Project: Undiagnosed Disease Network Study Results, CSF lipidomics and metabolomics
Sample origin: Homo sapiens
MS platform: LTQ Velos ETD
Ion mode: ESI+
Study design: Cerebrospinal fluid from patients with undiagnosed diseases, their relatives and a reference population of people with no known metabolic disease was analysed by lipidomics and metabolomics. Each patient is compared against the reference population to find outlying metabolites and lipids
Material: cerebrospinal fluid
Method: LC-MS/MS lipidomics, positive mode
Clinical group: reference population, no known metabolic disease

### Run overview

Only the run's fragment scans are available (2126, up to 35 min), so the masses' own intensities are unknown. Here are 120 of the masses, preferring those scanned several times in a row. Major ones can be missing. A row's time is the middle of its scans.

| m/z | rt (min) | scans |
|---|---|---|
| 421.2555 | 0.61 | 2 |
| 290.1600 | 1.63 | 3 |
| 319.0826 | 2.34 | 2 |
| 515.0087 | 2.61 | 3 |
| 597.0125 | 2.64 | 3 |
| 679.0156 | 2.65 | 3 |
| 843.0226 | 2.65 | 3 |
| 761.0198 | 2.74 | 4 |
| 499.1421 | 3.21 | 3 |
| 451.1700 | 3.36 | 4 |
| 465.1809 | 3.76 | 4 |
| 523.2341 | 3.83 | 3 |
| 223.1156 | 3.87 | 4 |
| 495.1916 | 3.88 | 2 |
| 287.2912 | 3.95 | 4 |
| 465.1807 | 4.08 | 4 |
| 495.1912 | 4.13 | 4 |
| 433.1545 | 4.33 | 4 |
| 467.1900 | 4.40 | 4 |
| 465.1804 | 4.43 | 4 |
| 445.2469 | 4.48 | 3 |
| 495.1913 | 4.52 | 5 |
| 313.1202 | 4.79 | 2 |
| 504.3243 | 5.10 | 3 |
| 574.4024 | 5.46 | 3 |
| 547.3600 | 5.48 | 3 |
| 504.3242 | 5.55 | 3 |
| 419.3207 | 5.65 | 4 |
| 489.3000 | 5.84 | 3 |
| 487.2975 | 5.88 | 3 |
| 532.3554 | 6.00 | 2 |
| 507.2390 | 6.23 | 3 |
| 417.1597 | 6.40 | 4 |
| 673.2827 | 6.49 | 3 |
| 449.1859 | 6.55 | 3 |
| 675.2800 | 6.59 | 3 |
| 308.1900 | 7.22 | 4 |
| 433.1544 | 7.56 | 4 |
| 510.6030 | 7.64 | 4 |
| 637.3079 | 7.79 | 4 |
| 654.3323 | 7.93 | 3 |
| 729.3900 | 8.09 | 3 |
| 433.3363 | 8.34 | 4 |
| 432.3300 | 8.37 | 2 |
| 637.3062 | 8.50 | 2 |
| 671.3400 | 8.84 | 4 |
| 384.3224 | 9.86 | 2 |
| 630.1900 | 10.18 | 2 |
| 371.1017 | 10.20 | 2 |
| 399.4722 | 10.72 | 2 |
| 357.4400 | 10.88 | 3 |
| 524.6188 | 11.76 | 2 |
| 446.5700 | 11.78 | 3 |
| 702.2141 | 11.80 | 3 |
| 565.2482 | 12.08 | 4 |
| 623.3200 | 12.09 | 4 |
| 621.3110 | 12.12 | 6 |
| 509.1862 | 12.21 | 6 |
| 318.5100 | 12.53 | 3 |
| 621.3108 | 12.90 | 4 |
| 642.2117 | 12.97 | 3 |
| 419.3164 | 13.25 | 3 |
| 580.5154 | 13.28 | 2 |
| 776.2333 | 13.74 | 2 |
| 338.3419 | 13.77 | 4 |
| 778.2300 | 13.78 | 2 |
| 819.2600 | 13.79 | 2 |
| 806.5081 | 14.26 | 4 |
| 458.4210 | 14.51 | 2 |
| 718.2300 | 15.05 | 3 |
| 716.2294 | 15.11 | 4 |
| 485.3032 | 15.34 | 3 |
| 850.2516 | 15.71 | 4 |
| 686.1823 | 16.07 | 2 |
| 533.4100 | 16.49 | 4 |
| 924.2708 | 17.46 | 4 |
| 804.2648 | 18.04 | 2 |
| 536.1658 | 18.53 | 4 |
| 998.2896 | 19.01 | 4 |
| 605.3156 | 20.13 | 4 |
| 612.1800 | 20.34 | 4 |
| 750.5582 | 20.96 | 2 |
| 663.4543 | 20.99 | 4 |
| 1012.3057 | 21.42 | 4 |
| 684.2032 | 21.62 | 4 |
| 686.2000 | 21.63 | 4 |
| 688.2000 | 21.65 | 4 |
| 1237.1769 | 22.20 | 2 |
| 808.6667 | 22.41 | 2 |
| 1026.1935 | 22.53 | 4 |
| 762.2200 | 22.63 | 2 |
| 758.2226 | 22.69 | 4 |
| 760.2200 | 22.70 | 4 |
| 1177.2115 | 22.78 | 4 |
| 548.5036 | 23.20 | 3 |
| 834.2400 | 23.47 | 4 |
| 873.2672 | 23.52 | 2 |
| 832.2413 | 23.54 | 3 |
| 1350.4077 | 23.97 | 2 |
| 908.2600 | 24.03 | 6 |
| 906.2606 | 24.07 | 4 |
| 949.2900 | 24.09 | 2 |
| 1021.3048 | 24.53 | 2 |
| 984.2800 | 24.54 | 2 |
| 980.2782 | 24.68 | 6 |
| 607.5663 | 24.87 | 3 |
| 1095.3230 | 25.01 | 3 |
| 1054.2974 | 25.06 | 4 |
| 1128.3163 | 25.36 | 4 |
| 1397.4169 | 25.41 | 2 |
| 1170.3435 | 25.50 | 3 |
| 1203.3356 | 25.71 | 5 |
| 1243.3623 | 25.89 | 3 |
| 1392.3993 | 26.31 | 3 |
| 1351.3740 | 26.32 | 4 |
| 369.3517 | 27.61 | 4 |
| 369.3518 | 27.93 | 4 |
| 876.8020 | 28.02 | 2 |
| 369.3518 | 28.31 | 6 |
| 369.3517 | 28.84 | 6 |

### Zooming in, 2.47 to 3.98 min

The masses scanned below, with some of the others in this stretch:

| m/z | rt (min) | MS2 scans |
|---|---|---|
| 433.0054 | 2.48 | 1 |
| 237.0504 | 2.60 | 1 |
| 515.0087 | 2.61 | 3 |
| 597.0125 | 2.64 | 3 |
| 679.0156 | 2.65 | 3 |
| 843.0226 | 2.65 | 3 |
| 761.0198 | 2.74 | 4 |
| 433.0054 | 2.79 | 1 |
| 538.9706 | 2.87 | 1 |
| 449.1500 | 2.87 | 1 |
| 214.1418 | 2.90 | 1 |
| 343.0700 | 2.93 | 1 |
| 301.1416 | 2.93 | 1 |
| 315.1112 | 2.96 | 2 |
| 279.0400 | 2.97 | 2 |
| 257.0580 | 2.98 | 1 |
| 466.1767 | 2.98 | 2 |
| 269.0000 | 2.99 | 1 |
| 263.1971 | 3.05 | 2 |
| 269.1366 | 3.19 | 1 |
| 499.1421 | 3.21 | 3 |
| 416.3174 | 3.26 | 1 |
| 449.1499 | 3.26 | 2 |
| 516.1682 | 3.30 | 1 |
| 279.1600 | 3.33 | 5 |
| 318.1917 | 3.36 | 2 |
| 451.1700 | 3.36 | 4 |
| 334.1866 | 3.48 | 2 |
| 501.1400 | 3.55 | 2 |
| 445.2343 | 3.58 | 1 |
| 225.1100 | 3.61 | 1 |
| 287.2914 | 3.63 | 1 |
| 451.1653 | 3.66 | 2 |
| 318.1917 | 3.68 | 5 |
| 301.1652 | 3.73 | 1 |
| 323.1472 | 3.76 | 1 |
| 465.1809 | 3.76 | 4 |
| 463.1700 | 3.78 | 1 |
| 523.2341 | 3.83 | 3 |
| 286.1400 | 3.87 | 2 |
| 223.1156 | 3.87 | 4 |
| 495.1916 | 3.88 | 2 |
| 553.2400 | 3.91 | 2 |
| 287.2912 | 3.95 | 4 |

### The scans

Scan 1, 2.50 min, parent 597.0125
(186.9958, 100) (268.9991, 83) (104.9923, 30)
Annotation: Reads as salt cluster ion (C14H21O14Na8+). (p = 0.94)

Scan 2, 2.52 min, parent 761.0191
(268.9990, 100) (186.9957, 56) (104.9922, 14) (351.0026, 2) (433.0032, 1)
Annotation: Reads as salt cluster ion (C18H27O18Na10+). (p = 0.85)

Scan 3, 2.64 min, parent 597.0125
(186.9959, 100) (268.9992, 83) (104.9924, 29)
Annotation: Reads as salt cluster ion (C14H21O14Na8+). (p = 0.94)

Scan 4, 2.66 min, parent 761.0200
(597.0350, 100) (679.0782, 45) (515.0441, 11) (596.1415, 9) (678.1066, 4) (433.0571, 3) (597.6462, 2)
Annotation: Reads as salt cluster ion (C18H27O18Na10+). A better scan would help confirm this. (p = 0.80)

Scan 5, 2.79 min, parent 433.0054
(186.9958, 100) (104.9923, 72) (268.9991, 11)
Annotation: Reads as salt cluster ion (C10H15O10Na6+). (p = 0.87)

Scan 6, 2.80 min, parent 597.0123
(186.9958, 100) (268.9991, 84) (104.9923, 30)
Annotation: Reads as salt cluster ion (C14H21O14Na8+). (p = 0.94)

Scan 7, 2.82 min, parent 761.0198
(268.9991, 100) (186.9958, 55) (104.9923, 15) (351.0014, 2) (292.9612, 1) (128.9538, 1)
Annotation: Reads as salt cluster ion (C18H27O18Na10+). (p = 0.85)

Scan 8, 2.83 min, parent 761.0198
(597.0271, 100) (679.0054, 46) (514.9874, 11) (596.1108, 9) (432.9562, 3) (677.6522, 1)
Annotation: Reads as salt cluster ion (C18H27O18Na10+). A better scan would help confirm this. (p = 0.84)

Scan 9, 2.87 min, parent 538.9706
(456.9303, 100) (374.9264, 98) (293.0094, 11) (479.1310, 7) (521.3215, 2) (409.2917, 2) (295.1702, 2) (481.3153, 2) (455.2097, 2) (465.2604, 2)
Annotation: Likely inorganic or metal-containing ion. A better scan would help confirm this. (p = 0.78)

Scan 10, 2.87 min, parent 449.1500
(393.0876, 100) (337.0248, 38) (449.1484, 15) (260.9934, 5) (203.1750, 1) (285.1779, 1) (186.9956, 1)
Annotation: Precursor loses C4H8 to 393.0876. Ranked ion formulas (unconfirmed): C20H25N4O6S+, score 0.24.

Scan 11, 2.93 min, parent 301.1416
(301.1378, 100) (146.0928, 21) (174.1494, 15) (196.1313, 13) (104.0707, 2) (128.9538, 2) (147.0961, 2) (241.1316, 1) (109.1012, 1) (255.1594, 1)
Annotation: Low-mass fragments fit 174.1494 C9H20NO2+, 109.1012 C8H13+, 104.0707 C4H10NO2+.

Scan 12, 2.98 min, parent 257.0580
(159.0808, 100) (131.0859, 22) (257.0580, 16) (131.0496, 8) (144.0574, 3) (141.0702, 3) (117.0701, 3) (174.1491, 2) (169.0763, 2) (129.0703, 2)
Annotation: Precursor loses H3PO4 to 159.0808. Ranked ion formulas (unconfirmed): C11H14O5P+, score 0.57; C12H14ClO4+, score 0.23. The first would be C11H13O5P as [M+H]+. If C11H14O5P+: assigned product ions: 159.0808 C11H11O+, 131.0859 C10H11+, 131.0496 C9H7O+.

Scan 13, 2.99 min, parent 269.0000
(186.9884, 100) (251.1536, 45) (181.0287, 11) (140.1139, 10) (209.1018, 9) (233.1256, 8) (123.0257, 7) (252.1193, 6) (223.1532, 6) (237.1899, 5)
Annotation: Reads as salt cluster ion (C6H9O6Na4+). A better scan would help confirm this. (p = 0.82)

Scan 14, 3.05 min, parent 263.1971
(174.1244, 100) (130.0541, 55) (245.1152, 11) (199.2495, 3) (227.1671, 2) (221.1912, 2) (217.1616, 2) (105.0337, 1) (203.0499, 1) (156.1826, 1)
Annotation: Ion C12H27N2O4+, likely [M+H]+ of C12H26N2O4; structure open. A better scan would help confirm this. (p = 0.91)

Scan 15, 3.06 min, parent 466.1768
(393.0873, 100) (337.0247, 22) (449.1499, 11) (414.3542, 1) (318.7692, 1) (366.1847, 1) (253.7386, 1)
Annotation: Precursor loses NH3 to 449.1499. Ranked ion formulas (unconfirmed): C28H24N3O4+, score 0.77. The first would be C28H23N3O4 as [M+H]+. If C28H24N3O4+: fragment formulas: 449.1499 C28H21N2O4+, 393.0873 C24H13N2O4+.

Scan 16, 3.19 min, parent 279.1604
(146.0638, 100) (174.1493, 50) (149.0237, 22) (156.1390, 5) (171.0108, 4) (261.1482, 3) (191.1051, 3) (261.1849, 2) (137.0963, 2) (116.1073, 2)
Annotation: Composition C16H23O4+; not identified further. A better scan would help confirm this. Some main peaks are unassigned, so the spectrum may be mixed.

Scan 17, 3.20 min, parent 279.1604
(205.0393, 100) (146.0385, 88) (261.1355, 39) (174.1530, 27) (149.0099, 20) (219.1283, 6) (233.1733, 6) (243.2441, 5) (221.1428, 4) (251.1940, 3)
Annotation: Tentative composition C16H23O4+. A better scan would help confirm this. Some main peaks are unassigned, so the spectrum may be mixed.

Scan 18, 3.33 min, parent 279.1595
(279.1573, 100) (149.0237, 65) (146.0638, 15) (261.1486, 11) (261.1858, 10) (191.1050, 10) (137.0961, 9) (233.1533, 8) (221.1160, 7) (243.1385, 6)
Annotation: Ion C16H23O4+, likely [M+H]+ of C16H22O4; structure open. (p = 0.80). Class: Benzene and substituted derivatives.
Assigned peaks: 137.0961 = C9H13O+; 149.0237 = C8H5O3+; 233.1533 = C15H21O2+; 243.1385 = C16H19O2+; 261.1486 = C16H21O3+; 279.1573 = precursor

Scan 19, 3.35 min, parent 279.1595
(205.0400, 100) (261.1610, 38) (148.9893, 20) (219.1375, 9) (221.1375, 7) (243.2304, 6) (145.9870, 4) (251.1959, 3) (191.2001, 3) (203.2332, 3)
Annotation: Composition C16H23O4+; not identified further. A better scan would help confirm this. Some main peaks are unassigned, so the spectrum may be mixed.

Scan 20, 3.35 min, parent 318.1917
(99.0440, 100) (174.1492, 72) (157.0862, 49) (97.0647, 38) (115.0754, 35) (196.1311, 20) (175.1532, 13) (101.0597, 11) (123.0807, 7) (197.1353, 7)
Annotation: Tentative composition C15H28NO6+. (p = 0.68).
Assigned peaks: 97.0647 = C6H9O+; 99.0440 = C5H7O2+; 101.0597 = C5H9O2+; 115.0754 = C6H11O2+; 123.0807 = C8H11O+; 157.0862 = C8H13O3+; 174.1492 = C9H20NO2+

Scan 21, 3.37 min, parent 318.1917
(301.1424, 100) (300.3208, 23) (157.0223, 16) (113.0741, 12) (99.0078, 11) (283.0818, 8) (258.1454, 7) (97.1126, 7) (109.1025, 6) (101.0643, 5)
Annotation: Composition C15H28NO6+; not identified further. A better scan would help confirm this. Some main peaks are unassigned, so the spectrum may be mixed.

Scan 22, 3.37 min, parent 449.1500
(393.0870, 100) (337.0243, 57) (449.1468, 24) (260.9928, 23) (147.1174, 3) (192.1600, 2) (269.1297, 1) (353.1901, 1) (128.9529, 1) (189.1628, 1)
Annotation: Precursor loses C4H8 to 393.0870. Ranked ion formulas (unconfirmed): C20H25N4O6S+, score 0.26.

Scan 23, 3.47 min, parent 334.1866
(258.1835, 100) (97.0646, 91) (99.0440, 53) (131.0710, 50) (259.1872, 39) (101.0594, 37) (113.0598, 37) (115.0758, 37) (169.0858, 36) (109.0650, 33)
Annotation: Ion C15H28NO7+, likely [M+NH4]+ of C15H24O7; structure open. A better scan would help confirm this. (p = 0.75).
Assigned peaks: 97.0646 = C6H9O+; 99.0440 = C5H7O2+; 101.0594 = C5H9O2+; 109.0650 = C7H9O+; 113.0598 = C6H9O2+; 115.0758 = C6H11O2+; 131.0710 = C6H11O3+; 169.0858 = C9H13O3+

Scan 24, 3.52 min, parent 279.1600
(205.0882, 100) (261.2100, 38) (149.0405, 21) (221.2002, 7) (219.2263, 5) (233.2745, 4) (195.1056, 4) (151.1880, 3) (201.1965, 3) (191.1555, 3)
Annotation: Tentative composition C16H23O4+. A better scan would help confirm this. Some main peaks are unassigned, so the spectrum may be mixed.

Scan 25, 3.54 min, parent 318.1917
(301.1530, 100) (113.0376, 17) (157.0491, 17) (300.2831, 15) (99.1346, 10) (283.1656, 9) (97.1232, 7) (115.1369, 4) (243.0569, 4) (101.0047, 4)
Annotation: Composition C15H28NO6+; not identified further. A better scan would help confirm this.

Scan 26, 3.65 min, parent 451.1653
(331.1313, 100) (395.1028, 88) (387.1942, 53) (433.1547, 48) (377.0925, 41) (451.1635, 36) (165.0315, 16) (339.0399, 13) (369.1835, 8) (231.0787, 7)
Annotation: Precursor loses H2O to 433.1547, C4H8 to 395.1028. Ranked ion formulas (unconfirmed): C19H33O8P2+, score 0.58; C24H29NaO5P+, score 0.09. The first would be C19H32O8P2 as [M+H]+. If C19H33O8P2+: assigned product ions: 433.1547 C19H31O7P2+, 395.1028 C15H25O8P2+, 377.0925 C15H23O7P2+, 369.1835 C19H30O5P+, 339.0399 C11H17O8P2+, 231.0787 C10H16O4P+, 165.0315 C5H10O4P+.

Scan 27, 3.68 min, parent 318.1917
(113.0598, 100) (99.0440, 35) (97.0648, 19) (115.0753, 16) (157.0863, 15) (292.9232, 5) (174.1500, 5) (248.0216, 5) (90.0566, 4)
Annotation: Tentative composition C15H28NO6+. A better scan would help confirm this. (p = 0.80).
Assigned peaks: 97.0648 = C6H9O+; 99.0440 = C5H7O2+; 113.0598 = C6H9O2+; 115.0753 = C6H11O2+; 157.0863 = C8H13O3+; 174.1500 = C9H20NO2+

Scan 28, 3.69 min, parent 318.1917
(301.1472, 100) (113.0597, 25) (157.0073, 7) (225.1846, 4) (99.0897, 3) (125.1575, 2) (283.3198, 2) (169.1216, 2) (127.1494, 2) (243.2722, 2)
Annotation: Composition C15H28NO6+; not identified further. A better scan would help confirm this. Some main peaks are unassigned, so the spectrum may be mixed.

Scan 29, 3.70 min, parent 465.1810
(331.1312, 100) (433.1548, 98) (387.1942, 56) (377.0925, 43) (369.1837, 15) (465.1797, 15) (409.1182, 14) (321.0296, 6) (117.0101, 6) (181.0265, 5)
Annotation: Precursor loses CH4O to 433.1548, C4H8 to 409.1182. Ranked ion formulas (unconfirmed): C20H35O8P2+, score 0.59. The first would be C20H34O8P2 as [M+H]+. If C20H35O8P2+: assigned ions: 433.1548 C19H31O7P2+, 409.1182 C16H27O8P2+, 377.0925 C15H23O7P2+, 369.1837 C19H30O5P+, 321.0296 C11H15O7P2+, 181.0265 C5H10O5P+.

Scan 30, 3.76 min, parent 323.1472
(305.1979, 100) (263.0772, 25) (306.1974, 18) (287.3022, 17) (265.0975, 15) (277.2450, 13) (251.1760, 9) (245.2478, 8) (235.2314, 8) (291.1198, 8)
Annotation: Tentative composition C15H24NaO6+. This ion alone may not settle the call.

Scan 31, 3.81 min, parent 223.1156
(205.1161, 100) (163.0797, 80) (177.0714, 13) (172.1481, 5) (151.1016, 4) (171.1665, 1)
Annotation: Composition C13H19OS+; not identified further. A better scan would help confirm this. Some main peaks are unassigned, so the spectrum may be mixed.

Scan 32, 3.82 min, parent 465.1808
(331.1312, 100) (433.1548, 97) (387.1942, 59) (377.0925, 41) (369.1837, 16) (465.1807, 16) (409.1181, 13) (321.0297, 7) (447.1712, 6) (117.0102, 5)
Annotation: Precursor loses CH4O to 433.1548, C4H8 to 409.1181. Ranked ion formulas (unconfirmed): C20H35O8P2+, score 0.60. The first would be C20H34O8P2 as [M+H]+. If C20H35O8P2+: peaks explained: 447.1712 C20H33O7P2+, 433.1548 C19H31O7P2+, 409.1181 C16H27O8P2+, 377.0925 C15H23O7P2+, 369.1837 C19H30O5P+, 321.0297 C11H15O7P2+.

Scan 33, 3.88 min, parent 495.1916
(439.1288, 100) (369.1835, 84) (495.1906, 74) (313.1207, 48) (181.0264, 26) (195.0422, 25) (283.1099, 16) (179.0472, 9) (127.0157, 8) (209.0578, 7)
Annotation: Precursor loses C4H8 to 439.1288. Ranked ion formulas (unconfirmed): C21H37O9P2+, score 0.78. The first would be C21H36O9P2 as [M+H]+. If C21H37O9P2+: fragment formulas: 439.1288 C17H29O9P2+, 369.1835 C19H30O5P+, 313.1207 C15H22O5P+, 283.1099 C14H20O4P+, 209.0578 C7H14O5P+, 195.0422 C6H12O5P+, 181.0264 C5H10O5P+, 179.0472 C6H12O4P+, 127.0157 C2H8O4P+.

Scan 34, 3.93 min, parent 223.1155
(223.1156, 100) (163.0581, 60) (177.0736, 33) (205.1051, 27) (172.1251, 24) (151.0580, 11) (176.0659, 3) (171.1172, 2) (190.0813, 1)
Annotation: Composition C13H19OS+; not identified further. (p = 1.00). Class: Thiophenols.
Assigned peaks: 151.0580 = C9H11S+; 163.0581 = C10H11S+; 172.1251 = C13H16+•; 177.0736 = C11H13S+; 205.1051 = C13H17S+; 223.1156 = precursor

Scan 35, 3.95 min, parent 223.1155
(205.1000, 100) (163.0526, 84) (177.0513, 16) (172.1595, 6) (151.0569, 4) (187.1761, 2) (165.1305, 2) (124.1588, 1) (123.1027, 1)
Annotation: Composition C13H19OS+; not identified further. A better scan would help confirm this. Some main peaks are unassigned, so the spectrum may be mixed.

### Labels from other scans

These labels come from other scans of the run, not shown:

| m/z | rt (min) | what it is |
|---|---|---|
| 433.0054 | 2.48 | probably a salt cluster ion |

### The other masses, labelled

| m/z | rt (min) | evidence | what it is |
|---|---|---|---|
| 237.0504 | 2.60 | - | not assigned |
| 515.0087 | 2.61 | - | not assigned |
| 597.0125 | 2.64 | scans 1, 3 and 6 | probably a salt cluster ion |
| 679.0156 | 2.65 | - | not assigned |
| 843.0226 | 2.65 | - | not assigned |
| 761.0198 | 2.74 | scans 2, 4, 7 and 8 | probably a salt cluster ion |
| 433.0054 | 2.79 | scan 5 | probably a salt cluster ion |
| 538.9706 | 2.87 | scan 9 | probably an inorganic or metal-containing ion |
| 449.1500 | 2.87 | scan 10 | not assigned |
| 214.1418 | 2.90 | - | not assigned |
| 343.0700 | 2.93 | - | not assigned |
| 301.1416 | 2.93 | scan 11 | not assigned |
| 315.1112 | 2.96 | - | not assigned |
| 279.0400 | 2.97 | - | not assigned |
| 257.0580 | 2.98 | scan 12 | not assigned |
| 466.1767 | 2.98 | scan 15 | not assigned |
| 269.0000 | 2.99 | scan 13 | probably a salt cluster ion |
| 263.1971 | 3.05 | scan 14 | probably C12H26N2O4 [M+H]+ |
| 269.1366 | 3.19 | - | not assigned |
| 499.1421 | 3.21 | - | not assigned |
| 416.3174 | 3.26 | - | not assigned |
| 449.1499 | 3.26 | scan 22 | not assigned |
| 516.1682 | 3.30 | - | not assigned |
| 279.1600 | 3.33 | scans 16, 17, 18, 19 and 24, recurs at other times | probably C16H22O4 [M+H]+ (perhaps background, or a peak's tail) |
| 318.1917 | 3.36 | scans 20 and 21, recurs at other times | tentatively C15H28NO6+ (perhaps background, or a peak's tail) |
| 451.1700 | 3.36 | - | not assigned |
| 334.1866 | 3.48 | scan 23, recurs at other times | probably C15H24O7 [M+NH4]+ (perhaps background, or a peak's tail) |
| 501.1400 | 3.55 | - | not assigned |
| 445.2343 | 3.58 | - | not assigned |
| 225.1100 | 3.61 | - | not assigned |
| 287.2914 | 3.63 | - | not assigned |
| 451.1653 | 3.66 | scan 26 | not assigned |
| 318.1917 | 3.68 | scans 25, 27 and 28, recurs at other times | probably C15H28NO6+ (perhaps background, or a peak's tail) |
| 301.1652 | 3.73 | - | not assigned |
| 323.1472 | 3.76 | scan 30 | tentatively C15H24NaO6+ |
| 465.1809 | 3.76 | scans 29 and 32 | not assigned |
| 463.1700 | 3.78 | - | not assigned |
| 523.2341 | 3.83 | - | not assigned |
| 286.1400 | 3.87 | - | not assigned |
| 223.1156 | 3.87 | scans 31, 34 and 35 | probably C13H19OS+ (the spectrum may be mixed) |
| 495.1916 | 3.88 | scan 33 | not assigned |
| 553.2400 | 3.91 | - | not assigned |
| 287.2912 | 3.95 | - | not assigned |